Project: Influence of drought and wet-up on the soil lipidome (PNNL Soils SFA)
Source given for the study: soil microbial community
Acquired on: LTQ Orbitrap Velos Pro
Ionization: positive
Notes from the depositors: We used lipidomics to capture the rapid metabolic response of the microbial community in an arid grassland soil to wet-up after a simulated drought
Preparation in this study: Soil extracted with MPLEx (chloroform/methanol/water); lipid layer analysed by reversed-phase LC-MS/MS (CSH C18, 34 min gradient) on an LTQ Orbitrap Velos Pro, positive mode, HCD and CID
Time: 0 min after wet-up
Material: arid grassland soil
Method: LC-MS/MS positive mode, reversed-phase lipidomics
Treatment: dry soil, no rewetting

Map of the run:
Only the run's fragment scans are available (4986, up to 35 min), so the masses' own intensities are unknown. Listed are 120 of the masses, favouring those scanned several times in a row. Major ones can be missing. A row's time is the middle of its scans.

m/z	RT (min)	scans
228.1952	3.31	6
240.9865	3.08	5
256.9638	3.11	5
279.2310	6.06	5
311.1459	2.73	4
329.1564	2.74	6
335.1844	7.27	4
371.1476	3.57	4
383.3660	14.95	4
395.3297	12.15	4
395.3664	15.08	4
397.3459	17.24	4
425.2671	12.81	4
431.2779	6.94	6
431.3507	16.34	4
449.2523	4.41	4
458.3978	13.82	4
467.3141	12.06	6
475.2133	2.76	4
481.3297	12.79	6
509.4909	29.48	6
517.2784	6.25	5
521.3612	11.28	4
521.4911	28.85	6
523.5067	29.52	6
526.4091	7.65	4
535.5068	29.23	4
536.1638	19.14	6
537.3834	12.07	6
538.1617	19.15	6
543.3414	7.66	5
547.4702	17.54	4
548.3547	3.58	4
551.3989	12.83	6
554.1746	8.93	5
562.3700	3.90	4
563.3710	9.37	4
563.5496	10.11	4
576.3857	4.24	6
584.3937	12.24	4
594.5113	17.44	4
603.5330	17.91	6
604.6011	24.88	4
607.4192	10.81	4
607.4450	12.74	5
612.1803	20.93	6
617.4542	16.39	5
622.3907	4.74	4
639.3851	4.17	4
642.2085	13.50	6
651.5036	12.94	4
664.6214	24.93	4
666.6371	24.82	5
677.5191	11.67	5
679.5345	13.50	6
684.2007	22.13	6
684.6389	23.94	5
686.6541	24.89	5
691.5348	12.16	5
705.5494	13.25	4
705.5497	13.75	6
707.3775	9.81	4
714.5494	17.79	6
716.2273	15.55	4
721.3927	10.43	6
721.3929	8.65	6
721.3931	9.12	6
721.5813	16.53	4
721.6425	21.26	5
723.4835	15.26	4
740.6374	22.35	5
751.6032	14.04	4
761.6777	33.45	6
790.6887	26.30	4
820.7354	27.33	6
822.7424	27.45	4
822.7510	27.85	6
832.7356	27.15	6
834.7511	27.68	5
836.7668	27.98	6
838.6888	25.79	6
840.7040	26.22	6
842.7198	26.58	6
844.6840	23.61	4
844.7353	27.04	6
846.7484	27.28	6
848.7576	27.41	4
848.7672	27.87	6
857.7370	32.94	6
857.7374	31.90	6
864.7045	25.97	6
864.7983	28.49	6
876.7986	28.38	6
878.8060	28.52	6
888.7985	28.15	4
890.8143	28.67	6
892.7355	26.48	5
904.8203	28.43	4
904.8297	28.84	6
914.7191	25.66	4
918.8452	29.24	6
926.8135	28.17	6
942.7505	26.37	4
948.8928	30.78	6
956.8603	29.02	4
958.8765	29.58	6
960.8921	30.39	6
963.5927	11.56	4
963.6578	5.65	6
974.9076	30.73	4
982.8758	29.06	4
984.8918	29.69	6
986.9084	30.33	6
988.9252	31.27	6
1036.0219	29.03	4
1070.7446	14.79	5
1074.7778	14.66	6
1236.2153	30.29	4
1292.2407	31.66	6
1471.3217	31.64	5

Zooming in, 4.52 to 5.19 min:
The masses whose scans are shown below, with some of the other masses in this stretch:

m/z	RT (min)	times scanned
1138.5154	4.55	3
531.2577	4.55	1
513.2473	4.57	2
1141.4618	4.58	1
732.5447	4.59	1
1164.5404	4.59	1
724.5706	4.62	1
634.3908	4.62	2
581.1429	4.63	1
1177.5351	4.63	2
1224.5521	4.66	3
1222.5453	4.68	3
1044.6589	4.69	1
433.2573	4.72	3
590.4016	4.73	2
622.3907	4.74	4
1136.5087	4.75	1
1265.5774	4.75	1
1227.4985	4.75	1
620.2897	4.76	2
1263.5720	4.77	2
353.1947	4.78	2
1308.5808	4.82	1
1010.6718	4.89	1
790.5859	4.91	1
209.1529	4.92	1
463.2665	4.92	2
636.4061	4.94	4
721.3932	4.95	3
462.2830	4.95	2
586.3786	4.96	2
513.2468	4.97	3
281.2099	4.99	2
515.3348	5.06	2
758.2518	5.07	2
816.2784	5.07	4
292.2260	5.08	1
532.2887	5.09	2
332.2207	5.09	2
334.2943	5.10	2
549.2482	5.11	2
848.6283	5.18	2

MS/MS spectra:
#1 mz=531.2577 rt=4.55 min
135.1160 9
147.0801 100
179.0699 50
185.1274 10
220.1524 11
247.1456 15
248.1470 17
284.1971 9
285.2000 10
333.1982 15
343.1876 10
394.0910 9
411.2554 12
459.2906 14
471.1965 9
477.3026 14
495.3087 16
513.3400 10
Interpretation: Small ions: 135.1160 C10H15+. No formula scored well. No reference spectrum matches.

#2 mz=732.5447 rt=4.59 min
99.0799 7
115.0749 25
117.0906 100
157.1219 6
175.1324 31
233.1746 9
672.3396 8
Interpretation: Likely PPG (12), CC(O)COC(C)COC(C)COC(C)COC(C)COC(C)COC(C)COC(C)COC(C)COC(C)COC(C)COC(C)CO (C36H74O13, [M+NH4]+). Estimated probability 0.89.
Peak assignments: 99.0799 C6H11O+; 115.0749 C6H11O2+; 117.0906 C6H13O2+; 157.1219 C9H17O2+; 175.1324 C9H19O3+; 233.1746 C12H25O4+
Structure candidates for C36H74O13 [M+NH4]+, most likely first: PPG (12), CC(O)COC(C)COC(C)COC(C)COC(C)COC(C)COC(C)COC(C)COC(C)COC(C)COC(C)COC(C)CO: 0.89; other: 0.11

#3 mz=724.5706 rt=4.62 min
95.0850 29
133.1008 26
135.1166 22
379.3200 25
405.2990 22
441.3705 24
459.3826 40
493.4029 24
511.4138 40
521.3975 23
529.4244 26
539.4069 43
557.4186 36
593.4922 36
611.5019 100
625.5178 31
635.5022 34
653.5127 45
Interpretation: Small ions: 135.1166 C10H15+, 133.1008 C10H13+, 95.0850 C7H11+. No formula scored well. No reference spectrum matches.

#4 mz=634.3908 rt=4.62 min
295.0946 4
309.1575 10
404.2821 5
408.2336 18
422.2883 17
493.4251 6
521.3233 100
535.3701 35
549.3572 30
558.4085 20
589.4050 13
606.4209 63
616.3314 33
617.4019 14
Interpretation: Tentative composition C31H52N7O7+. A better scan would help confirm this. Estimated probability 0.69.
Peak assignments: 295.0946 C18H15O4+; 408.2336 C18H30N7O4+; 521.3233 C29H41N6O3+

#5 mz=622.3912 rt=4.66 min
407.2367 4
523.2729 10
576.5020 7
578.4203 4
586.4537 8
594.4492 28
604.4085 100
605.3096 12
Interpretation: Composition C30H52N7O7+; not identified further. A better scan would help confirm this. Much of the strong signal is not assigned to this ion.

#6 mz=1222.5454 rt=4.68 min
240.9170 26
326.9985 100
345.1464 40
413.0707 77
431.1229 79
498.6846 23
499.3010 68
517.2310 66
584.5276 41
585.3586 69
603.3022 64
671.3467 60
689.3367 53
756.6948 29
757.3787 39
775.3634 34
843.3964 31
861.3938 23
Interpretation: Tentative composition C56H88NO28+. This ion alone may not settle the call.

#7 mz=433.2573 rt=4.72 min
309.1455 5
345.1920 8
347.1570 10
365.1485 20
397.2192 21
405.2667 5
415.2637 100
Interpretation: Composition C25H37O6+; not identified further. A better scan would help confirm this. Much of the strong signal is not assigned to this ion.

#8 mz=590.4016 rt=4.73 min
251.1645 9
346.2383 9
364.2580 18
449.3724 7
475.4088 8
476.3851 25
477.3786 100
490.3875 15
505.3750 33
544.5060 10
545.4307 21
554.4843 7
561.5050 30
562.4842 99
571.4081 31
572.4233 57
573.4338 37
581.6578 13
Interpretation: Composition C30H52N7O5+; not identified further. A better scan would help confirm this. Much of the strong signal is not assigned to this ion.

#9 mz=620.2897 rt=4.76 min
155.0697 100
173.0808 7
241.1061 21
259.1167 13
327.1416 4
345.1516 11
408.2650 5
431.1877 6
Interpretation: C28H46NO14+; most likely C28H42O14 as [M+NH4]+. No structure assigned. Estimated probability 0.73.
Peak assignments: 155.0697 C8H11O3+; 173.0808 C8H13O4+; 241.1061 C12H17O5+; 259.1167 C12H19O6+; 327.1416 C16H23O7+; 345.1516 C16H25O8+; 431.1877 C20H31O10+
Structure candidates for C28H42O14 [M+NH4]+, most likely first: CC1CC(=O)OC(C)CC(=O)OC(C)CC(=O)OC(C)CC(=O)OC(C)CC(=O)OC(C)CC(=O)OC(C)CC(=O)O1: 0.46; CCC1OC(=O)C(CC)OC(=O)C(CC)OC(=O)C(CC)OC(=O)C(CC)OC(=O)C(CC)OC(=O)C(CC)OC1=O: 0.13; other: 0.41

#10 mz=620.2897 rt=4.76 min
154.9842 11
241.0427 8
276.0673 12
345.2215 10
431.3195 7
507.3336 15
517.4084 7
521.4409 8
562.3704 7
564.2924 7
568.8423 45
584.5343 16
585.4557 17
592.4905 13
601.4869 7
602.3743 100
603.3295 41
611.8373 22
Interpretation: Tentative composition C28H46NO14+. A better scan would help confirm this. Much of the strong signal is not assigned to this ion.

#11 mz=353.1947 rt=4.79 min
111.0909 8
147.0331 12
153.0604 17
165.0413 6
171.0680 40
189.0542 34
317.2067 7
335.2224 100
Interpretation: Composition C19H29O6+; not identified further. A better scan would help confirm this. Much of the strong signal is not assigned to this ion.

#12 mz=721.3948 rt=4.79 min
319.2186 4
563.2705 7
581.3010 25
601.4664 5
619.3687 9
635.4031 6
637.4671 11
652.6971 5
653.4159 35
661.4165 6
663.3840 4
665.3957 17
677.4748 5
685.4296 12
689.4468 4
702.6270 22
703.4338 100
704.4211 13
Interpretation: Tentative composition C43H53N4O6+. A better scan would help confirm this. Much of the strong signal is not assigned to this ion.

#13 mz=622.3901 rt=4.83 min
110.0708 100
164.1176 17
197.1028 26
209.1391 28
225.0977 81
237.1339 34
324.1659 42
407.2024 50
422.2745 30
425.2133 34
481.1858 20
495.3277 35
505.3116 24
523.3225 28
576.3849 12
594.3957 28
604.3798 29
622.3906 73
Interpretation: C30H52N7O7+; most likely C30H51N7O7 as [M+H]+. No structure assigned. Estimated probability 0.92. Class: Carboxylic acids and derivatives.
Peak assignments: 110.0708 C5H8N3+; 164.1176 C9H14N3+; 197.1028 C8H13N4O2+; 209.1391 C10H17N4O+; 225.0977 C9H13N4O3+; 237.1339 C11H17N4O2+; 324.1659 C14H22N5O4+; 407.2024 C18H27N6O5+; 422.2745 C21H36N5O4+; 425.2133 C18H29N6O6+; 505.3116 C25H41N6O5+; 523.3225 C25H43N6O6+ (loss of C5H9NO); 576.3849 C29H50N7O5+ (loss of CH2O2); 594.3957 C29H52N7O6+ (loss of CO); 604.3798 C30H50N7O6+ (loss of H2O); 622.3906 C30H52N7O7+ (precursor)

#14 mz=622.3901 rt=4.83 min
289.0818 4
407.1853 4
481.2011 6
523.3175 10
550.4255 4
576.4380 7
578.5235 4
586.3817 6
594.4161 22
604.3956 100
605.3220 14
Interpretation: Composition C30H52N7O7+; not identified further. A better scan would help confirm this. Much of the strong signal is not assigned to this ion.

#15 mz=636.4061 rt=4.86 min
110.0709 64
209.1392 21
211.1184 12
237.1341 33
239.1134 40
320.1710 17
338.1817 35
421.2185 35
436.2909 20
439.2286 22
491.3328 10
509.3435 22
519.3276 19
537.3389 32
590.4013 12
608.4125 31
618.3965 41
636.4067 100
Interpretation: C31H54N7O7+; most likely C31H53N7O7 as [M+H]+. No structure assigned. Estimated probability 0.78.
Peak assignments: 110.0709 C5H8N3+; 209.1392 C10H17N4O+; 211.1184 C9H15N4O2+; 237.1341 C11H17N4O2+; 239.1134 C10H15N4O3+; 320.1710 C15H22N5O3+; 338.1817 C15H24N5O4+; 421.2185 C19H29N6O5+; 436.2909 C22H38N5O4+; 439.2286 C19H31N6O6+; 537.3389 C26H45N6O6+ (loss of C5H9NO); 590.4013 C30H52N7O5+ (loss of CH2O2); 608.4125 C30H54N7O6+ (loss of CO); 618.3965 C31H52N7O6+ (loss of H2O); 636.4067 C31H54N7O7+ (precursor)

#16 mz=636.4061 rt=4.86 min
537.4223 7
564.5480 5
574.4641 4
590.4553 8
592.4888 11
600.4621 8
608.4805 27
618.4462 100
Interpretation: Tentative composition C31H54N7O7+. A better scan would help confirm this. Much of the strong signal is not assigned to this ion.

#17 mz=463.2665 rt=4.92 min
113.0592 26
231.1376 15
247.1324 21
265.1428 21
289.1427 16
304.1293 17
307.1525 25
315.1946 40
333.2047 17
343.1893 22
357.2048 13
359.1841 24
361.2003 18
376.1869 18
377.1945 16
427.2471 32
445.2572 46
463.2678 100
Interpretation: Composition C26H39O7+; not identified further. Estimated probability 0.92.
Peak assignments: 113.0592 C6H9O2+; 231.1376 C15H19O2+; 247.1324 C15H19O3+; 265.1428 C15H21O4+; 289.1427 C17H21O4+; 304.1293 C17H20O5+•; 307.1525 C17H23O5+; 315.1946 C20H27O3+; 333.2047 C20H29O4+; 343.1893 C21H27O4+; 357.2048 C22H29O4+; 359.1841 C21H27O5+; 361.2003 C21H29O5+; 376.1869 C21H28O6+•; 377.1945 C21H29O6+ (loss of C5H10O); 427.2471 C26H35O5+ (loss of 2 H2O); 445.2572 C26H37O6+ (loss of H2O); 463.2678 C26H39O7+ (precursor)

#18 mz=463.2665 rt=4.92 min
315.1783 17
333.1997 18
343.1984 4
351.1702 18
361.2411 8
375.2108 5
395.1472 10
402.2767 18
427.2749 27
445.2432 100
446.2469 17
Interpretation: Tentative composition C26H39O7+. A better scan would help confirm this. Much of the strong signal is not assigned to this ion.

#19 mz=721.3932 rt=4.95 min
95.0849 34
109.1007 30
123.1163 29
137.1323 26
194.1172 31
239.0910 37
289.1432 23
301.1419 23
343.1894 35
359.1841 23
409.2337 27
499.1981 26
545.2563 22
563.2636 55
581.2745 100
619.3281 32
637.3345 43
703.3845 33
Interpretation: Tentative composition C43H53N4O6+. A better scan would help confirm this. Estimated probability 0.77.
Peak assignments: 95.0849 C7H11+; 109.1007 C8H13+; 123.1163 C9H15+; 137.1323 C10H17+; 194.1172 C11H16NO2+; 301.1419 C18H21O4+; 409.2337 C21H33N2O6+; 545.2563 C36H35NO4+•; 563.2636 C34H35N4O4+; 581.2745 C34H37N4O5+; 619.3281 C38H43N4O4+; 637.3345 C38H45N4O5+ (loss of C5H8O); 703.3845 C43H51N4O5+ (loss of H2O)

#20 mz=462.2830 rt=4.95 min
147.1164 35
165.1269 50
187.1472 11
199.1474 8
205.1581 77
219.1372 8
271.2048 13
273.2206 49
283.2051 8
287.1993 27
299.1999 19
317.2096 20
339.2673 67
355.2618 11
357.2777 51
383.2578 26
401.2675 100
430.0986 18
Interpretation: Tentative composition C26H40NO6+. Estimated probability 0.55.
Peak assignments: 147.1164 C11H15+; 165.1269 C11H17O+; 187.1472 C14H19+; 199.1474 C15H19+; 205.1581 C14H21O+; 219.1372 C14H19O2+; 271.2048 C19H27O+; 273.2206 C19H29O+; 283.2051 C20H27O+; 287.1993 C19H27O2+; 299.1999 C20H27O2+; 317.2096 C20H29O3+; 339.2673 C24H35O+; 355.2618 C24H35O2+; 357.2777 C24H37O2+; 383.2578 C25H35O3+ (loss of CH5NO3); 401.2675 C25H37O4+ (loss of CH3NO2)

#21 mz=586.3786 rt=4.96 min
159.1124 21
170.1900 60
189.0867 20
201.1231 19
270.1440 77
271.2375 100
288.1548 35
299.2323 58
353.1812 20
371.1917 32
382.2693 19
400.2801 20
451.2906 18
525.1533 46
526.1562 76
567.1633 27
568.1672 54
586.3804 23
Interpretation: Small ions: 170.1900 C11H24N+, 159.1124 C7H15N2O2+. No formula scored well. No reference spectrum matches.

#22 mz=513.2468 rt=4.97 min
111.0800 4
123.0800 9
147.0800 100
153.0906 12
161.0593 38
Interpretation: Tentative formulas, best first: C29H37O8+, score 0.88. Assuming C29H37O8+: fragments: 161.0593 C10H9O2+, 153.0906 C9H13O2+, 147.0800 C10H11O+, 123.0800 C8H11O+, 111.0800 C7H11O+. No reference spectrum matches.

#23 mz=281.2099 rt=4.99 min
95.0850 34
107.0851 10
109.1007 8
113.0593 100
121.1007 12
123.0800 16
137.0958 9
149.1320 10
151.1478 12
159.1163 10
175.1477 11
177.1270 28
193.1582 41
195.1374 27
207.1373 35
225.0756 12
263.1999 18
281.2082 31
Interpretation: Composition C17H29O3+; not identified further. Estimated probability 0.98.
Peak assignments: 95.0850 C7H11+; 107.0851 C8H11+; 109.1007 C8H13+; 113.0593 C6H9O2+; 121.1007 C9H13+; 123.0800 C8H11O+; 137.0958 C9H13O+; 149.1320 C11H17+; 151.1478 C11H19+; 175.1477 C13H19+; 177.1270 C12H17O+; 193.1582 C13H21O+ (loss of C4H8O2); 195.1374 C12H19O2+ (loss of C5H10O); 207.1373 C13H19O2+ (loss of C4H10O); 263.1999 C17H27O2+ (loss of H2O); 281.2082 C17H29O3+ (precursor)

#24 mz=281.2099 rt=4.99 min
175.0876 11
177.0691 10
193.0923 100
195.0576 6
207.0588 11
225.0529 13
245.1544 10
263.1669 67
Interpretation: Composition C17H29O3+; not identified further. A better scan would help confirm this. Much of the strong signal is not assigned to this ion.

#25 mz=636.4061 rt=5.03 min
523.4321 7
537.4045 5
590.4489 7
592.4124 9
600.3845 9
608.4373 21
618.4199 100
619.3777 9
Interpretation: Tentative composition C31H54N7O7+. A better scan would help confirm this. Much of the strong signal is not assigned to this ion.

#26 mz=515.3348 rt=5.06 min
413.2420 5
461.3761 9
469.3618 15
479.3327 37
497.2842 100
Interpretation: Composition C31H47O6+; not identified further. A better scan would help confirm this. Much of the strong signal is not assigned to this ion.

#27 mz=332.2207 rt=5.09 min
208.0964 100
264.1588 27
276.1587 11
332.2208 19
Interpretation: Composition C20H30NO3+; not identified further. Estimated probability 0.99.
Peak assignments: 208.0964 C11H14NO3+; 264.1588 C15H22NO3+ (loss of C5H8); 276.1587 C16H22NO3+ (loss of C4H8); 332.2208 C20H30NO3+ (precursor)

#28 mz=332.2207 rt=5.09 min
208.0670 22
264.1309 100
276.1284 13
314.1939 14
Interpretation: Composition C20H30NO3+; not identified further. A better scan would help confirm this. Much of the strong signal is not assigned to this ion.

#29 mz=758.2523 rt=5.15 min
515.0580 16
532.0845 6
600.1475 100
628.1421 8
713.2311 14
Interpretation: Precursor loses CH3NO to 713.2311. Tentative formulas, best first: C39H40N3O13+, score 0.15. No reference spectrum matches.

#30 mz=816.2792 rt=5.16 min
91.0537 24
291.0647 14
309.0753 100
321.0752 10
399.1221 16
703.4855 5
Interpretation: Tentative composition C50H42NO10+. Estimated probability 0.67.
Peak assignments: 91.0537 C7H7+; 291.0647 C18H11O4+; 309.0753 C18H13O5+; 321.0752 C19H13O5+; 399.1221 C25H19O5+
Structure candidates for C50H38O10 [M+NH4]+, most likely first: O=C(Cc1ccccc1)Oc1c(OC(=O)Cc2ccccc2)c(-c2ccc(O)cc2)c(OC(=O)Cc2ccccc2)c(OC(=O)Cc2ccccc2)c1-c1ccc(O)cc1: 0.45; other: 0.55

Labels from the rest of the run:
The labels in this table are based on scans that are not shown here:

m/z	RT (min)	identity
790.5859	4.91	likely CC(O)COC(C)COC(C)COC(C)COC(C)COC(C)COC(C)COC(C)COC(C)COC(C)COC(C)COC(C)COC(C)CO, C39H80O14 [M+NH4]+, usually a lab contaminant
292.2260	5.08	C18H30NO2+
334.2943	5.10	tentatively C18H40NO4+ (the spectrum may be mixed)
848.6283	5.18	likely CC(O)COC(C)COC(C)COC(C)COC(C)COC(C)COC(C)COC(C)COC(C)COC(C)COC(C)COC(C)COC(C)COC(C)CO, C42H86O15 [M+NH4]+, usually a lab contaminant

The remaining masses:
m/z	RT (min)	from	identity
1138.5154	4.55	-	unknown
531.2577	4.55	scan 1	unknown
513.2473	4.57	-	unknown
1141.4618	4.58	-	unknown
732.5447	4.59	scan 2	likely PPG (12), C36H74O13 [M+NH4]+, usually a lab contaminant
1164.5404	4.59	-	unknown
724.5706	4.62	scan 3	unknown
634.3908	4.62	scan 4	tentatively C31H52N7O7+
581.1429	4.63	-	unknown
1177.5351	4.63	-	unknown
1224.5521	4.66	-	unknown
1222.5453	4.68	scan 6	tentatively C56H88NO28+
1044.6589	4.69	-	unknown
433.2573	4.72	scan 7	probably C25H37O6+ (the spectrum may be mixed)
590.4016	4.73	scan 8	probably C30H52N7O5+ (the spectrum may be mixed)
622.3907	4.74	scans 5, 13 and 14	probably C30H51N7O7 [M+H]+
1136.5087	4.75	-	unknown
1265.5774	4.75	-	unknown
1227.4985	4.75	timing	probably [2M+Na]+ of the molecule that gives 620.2897 (C28H42O14)
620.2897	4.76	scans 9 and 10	probably C28H42O14 [M+NH4]+
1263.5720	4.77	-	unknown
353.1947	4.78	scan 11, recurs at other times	probably C19H29O6+ (the spectrum may be mixed) (perhaps background, or a peak's tail)
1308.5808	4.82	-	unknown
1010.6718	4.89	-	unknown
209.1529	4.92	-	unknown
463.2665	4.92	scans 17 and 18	C26H39O7+
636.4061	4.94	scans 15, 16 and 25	probably C31H53N7O7 [M+H]+
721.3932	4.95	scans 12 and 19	tentatively C43H53N4O6+ (the spectrum may be mixed)
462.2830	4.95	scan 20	tentatively C26H40NO6+
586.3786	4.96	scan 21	unknown
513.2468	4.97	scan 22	unknown
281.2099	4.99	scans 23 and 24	C17H29O3+
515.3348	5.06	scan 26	probably C31H47O6+ (the spectrum may be mixed)
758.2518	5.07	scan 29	unknown
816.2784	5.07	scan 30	tentatively C50H42NO10+
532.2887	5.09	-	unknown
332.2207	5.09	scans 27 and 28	C20H30NO3+
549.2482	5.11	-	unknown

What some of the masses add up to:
- At 4.76 min, 2 masses probably come from one molecule, C28H42O14: 620.2897 [M+NH4]+ and 1227.4985 [2M+Na]+.